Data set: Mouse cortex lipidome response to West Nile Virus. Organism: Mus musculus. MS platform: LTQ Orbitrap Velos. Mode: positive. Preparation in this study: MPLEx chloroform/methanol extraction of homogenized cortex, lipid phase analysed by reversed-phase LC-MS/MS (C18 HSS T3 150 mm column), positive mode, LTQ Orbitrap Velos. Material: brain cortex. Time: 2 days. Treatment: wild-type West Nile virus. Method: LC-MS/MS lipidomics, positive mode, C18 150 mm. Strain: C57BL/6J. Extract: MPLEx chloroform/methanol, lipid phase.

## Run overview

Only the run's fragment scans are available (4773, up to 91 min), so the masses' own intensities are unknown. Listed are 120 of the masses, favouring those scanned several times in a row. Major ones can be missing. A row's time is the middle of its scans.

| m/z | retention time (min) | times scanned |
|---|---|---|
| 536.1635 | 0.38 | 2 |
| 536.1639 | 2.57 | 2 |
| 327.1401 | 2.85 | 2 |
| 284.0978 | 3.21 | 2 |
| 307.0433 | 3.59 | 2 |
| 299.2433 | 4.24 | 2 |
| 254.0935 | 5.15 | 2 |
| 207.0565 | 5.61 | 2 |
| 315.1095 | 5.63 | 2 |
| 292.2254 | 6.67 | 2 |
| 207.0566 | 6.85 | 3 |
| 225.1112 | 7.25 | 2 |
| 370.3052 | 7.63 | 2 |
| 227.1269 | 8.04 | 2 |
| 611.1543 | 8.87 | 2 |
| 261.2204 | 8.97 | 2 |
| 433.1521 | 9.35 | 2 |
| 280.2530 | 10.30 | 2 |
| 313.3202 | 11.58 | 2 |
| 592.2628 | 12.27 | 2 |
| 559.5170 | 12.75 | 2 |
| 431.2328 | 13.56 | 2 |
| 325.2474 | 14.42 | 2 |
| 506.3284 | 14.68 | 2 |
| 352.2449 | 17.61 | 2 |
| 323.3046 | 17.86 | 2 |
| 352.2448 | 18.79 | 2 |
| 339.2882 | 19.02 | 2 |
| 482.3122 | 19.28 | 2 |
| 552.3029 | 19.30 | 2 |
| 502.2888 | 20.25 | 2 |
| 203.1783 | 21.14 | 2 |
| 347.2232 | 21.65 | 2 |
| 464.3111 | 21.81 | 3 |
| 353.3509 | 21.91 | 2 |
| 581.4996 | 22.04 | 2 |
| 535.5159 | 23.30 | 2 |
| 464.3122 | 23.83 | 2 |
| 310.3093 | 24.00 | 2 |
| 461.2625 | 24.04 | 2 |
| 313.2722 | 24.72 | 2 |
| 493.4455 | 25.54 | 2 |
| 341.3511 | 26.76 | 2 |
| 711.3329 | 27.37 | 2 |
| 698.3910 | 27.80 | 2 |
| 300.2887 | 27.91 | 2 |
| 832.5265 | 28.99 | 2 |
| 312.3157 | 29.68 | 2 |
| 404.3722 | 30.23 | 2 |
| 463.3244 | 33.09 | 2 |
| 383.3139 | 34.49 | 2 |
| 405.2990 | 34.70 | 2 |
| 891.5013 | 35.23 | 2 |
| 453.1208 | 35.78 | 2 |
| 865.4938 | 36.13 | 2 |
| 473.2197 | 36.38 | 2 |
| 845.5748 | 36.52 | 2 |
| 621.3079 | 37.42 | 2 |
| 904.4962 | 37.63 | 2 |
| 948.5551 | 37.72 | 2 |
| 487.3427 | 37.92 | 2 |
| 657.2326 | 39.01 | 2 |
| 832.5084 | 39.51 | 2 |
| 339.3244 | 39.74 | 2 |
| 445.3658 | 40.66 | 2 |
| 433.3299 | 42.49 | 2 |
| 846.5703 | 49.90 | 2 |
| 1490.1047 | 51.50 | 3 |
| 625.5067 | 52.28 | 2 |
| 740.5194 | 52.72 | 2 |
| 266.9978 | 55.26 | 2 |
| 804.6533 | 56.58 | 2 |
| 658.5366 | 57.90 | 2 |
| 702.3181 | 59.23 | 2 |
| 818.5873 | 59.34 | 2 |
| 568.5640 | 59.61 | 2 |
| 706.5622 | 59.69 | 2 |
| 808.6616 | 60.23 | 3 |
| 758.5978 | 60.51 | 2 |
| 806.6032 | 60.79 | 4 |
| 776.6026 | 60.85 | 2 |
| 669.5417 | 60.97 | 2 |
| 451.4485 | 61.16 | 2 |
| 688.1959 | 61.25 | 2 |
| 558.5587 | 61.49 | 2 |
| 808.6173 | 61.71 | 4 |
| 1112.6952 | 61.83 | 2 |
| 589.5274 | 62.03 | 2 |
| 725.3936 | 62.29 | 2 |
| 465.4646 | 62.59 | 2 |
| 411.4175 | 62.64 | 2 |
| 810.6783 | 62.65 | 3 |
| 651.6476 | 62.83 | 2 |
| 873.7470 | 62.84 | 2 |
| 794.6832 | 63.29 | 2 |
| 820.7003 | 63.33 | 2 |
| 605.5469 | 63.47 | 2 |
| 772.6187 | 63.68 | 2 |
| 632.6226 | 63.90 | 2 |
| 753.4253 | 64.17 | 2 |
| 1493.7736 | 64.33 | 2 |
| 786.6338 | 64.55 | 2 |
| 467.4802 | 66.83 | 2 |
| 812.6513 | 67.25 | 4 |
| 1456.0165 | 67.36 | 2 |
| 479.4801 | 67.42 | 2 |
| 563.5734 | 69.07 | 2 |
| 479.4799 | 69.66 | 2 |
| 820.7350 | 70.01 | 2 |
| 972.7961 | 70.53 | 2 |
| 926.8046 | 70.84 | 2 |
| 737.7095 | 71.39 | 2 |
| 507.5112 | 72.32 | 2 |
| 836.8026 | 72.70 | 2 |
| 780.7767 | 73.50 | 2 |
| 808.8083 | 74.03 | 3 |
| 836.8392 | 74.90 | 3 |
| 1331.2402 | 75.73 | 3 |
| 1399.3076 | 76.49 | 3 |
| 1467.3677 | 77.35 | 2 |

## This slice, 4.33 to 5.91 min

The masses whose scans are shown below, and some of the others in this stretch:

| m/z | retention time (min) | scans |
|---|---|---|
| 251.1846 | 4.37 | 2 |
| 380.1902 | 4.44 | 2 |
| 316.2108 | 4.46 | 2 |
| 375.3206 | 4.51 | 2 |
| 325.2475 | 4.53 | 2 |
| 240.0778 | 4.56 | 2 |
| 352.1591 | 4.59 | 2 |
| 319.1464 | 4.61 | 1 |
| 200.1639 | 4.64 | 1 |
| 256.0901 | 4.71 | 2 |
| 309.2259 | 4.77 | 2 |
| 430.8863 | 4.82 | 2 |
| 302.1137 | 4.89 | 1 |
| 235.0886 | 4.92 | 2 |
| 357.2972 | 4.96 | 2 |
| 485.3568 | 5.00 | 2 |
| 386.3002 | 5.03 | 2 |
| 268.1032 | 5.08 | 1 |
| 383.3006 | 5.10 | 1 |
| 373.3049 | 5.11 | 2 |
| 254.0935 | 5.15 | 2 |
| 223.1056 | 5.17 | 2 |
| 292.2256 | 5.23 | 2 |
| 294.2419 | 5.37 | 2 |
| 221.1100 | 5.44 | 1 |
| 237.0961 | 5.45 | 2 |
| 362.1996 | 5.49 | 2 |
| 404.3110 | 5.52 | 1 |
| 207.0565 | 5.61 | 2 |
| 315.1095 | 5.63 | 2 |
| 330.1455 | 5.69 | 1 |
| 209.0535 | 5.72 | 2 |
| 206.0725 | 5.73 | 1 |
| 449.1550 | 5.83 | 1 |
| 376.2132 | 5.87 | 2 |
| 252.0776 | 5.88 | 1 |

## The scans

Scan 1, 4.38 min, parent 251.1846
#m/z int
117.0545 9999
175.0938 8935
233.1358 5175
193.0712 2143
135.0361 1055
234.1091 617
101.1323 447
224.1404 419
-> Ion formula probably C12H27O5+. A better scan would help confirm this. Some main peaks are unassigned, so the spectrum may be mixed.

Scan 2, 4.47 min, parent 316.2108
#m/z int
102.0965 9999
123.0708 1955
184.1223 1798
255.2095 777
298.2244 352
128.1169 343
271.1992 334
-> Ion formula probably C16H30NO5+. A better scan would help confirm this. Some main peaks are unassigned, so the spectrum may be mixed.

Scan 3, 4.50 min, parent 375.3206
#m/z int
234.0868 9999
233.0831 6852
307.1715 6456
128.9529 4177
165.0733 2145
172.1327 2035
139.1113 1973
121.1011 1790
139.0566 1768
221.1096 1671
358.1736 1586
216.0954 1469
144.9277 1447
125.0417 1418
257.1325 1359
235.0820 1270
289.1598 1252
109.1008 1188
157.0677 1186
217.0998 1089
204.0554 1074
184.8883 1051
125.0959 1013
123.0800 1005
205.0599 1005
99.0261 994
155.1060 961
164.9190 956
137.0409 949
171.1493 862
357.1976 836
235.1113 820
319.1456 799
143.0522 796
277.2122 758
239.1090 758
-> Small ions: 139.1113 C9H15O+, 125.0959 C8H13O+, 123.0800 C8H11O+, 121.1011 C9H13+, 109.1008 C8H13+. No formula scored well. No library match.

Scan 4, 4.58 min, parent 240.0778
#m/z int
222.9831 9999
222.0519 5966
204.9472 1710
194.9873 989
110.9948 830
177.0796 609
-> Ion formula C12H15ClNO2+; adduct and structure open. A better scan would help confirm this. Some main peaks are unassigned, so the spectrum may be mixed.

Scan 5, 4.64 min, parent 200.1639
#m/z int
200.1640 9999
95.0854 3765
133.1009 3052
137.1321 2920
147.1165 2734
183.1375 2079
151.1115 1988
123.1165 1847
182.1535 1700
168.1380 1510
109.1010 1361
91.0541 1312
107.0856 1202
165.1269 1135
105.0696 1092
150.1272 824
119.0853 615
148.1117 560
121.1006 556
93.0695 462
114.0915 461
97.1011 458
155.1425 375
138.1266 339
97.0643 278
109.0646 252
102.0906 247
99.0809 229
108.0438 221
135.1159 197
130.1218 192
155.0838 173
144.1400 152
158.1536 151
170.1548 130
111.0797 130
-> Fragments: 147.1165 C11H15+, 137.1321 C10H17+, 133.1009 C10H13+, 95.0854 C7H11+. Ion formula C11H22NO2+; adduct and structure open.

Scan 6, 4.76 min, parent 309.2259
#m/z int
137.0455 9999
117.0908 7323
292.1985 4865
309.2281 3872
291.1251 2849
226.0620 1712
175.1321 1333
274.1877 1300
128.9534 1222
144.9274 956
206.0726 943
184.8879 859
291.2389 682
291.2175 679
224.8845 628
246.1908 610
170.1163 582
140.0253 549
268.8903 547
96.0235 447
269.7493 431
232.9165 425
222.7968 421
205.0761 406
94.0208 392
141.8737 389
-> Small ions: 117.0908 C6H13O2+. No formula scored well. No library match.

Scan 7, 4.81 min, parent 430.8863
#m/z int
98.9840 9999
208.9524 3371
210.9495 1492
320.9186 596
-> Reads as inorganic or metal-containing ion.

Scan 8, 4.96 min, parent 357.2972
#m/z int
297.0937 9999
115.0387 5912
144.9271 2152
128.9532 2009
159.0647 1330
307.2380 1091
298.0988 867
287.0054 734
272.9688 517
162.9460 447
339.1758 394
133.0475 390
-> Ion formula probably C21H41O4+. A better scan would help confirm this.

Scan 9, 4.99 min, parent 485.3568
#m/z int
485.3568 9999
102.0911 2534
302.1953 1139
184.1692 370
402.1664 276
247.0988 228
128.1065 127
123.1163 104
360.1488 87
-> Assigned ions: 302.1953 C15H28NO5+, 184.1692 C11H22NO+, 128.1065 C7H14NO+, 123.1163 C9H15+, 102.0911 C5H12NO+. [M+H]+ of C26H48N2O6, probably CC1(C)CC(OC(=O)CCC(=O)OC2CC(C)(C)N(CCO)C(C)(C)C2)CC(C)(C)N1CCO.
Possible structures for C26H48N2O6 [M+H]+ (probability):
- CC1(C)CC(OC(=O)CCC(=O)OC2CC(C)(C)N(CCO)C(C)(C)C2)CC(C)(C)N1CCO 70%
- CCON1C(C)(C)CC(OC(=O)CCC(=O)OC2CC(C)(C)N(OCC)C(C)(C)C2)CC1(C)C 4%
- other 26%

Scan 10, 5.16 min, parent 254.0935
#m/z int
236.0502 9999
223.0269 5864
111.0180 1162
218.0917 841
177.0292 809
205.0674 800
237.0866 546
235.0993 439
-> Ion formula C13H17ClNO2+; adduct and structure open. A better scan would help confirm this. Some main peaks are unassigned, so the spectrum may be mixed.

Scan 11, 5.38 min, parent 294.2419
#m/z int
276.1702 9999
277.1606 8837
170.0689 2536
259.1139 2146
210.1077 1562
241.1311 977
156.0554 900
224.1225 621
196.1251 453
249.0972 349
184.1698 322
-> Ion formula C18H32NO2+; adduct and structure open. A better scan would help confirm this. Some main peaks are unassigned, so the spectrum may be mixed.

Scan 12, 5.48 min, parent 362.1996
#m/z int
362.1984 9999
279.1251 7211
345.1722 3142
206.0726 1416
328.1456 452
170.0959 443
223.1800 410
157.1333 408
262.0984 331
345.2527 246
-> Small ions: 170.0959 C12H12N+, 157.1333 C8H17N2O+. No formula scored well. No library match.

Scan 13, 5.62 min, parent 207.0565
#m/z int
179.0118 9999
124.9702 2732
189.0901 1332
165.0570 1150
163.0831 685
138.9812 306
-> Ion formula C12H12ClO+; adduct and structure open. A better scan would help confirm this. Some main peaks are unassigned, so the spectrum may be mixed.

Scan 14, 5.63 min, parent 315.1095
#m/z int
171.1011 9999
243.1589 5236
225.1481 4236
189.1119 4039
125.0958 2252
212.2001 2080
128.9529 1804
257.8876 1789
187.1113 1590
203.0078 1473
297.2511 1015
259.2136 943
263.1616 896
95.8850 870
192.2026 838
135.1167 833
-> Small ions: 135.1167 C10H15+, 125.0958 C8H13O+. No formula scored well. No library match.

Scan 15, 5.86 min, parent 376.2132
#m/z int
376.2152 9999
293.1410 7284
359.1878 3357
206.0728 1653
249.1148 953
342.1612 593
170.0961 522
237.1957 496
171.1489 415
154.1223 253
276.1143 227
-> Losses from the precursor: NH3 to 359.1878. Fragment formulas: 359.1878 C21H28ClN2O+, 293.1410 C16H22ClN2O+. Ion C21H31ClN3O+, likely [M+H]+ of C21H30ClN3O; structure open.

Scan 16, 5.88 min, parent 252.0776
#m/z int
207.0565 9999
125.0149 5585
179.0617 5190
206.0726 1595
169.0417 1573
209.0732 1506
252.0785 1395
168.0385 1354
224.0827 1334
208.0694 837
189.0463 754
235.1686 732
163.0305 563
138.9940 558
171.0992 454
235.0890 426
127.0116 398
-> Fragment formulas: 209.0732 C12H14ClO+, 207.0565 C12H12ClO+, 206.0726 C12H13ClN+, 179.0617 C11H12Cl+, 169.0417 C9H10ClO+, 125.0149 C7H6Cl+. Ion C13H15ClNO2+, likely [M+H]+ of C13H14ClNO2; structure open. Class: Benzene and substituted derivatives.
Possible structures for C13H14ClNO2 [M+H]+ (probability):
- N-[(1S)-1-(2-chlorophenyl)-2-oxocyclohexyl]formamide, O=CNC1(c2ccccc2Cl)CCCCC1=O (in silico) 20%
- other 80%

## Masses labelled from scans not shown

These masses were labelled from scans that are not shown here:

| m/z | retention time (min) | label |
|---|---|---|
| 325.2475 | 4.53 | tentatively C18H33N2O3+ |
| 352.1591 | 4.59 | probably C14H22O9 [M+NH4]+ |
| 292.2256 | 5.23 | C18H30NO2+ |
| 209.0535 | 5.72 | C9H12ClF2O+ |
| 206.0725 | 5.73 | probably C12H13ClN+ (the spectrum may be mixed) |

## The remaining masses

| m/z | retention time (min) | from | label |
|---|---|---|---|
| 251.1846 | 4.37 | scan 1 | tentatively C12H27O5+ (the spectrum may be mixed) |
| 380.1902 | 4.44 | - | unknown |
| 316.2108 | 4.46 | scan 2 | tentatively C16H30NO5+ (the spectrum may be mixed) |
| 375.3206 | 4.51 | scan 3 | unknown |
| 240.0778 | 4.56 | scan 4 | probably C12H15ClNO2+ (the spectrum may be mixed) |
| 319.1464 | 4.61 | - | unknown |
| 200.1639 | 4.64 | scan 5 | C11H22NO2+ |
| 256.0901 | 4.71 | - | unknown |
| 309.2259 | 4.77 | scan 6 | unknown |
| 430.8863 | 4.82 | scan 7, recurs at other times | probably an inorganic or metal-containing ion (perhaps background, or a peak's tail) |
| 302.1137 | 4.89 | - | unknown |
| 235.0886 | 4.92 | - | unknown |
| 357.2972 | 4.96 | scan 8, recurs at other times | tentatively C21H41O4+ (perhaps background, or a peak's tail) |
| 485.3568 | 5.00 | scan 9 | likely CC1(C)CC(OC(=O)CCC(=O)OC2CC(C)(C)N(CCO)C(C)(C)C2)CC(C)(C)N1CCO, C26H48N2O6 [M+H]+, usually a lab contaminant |
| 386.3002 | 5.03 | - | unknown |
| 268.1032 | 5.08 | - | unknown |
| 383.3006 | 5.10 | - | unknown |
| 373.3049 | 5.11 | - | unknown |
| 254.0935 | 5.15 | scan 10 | probably C13H17ClNO2+ (the spectrum may be mixed) |
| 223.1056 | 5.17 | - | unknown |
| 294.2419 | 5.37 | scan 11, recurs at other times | probably C18H32NO2+ (the spectrum may be mixed) (perhaps background, or a peak's tail) |
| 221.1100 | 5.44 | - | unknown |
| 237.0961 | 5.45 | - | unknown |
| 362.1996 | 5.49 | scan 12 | unknown |
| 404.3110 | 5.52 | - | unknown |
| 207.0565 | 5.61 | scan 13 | probably C12H12ClO+ (the spectrum may be mixed) |
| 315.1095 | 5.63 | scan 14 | unknown |
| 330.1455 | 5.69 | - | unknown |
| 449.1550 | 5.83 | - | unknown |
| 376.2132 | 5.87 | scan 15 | probably C21H30ClN3O [M+H]+ |
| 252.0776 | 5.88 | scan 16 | probably C13H14ClNO2 [M+H]+ |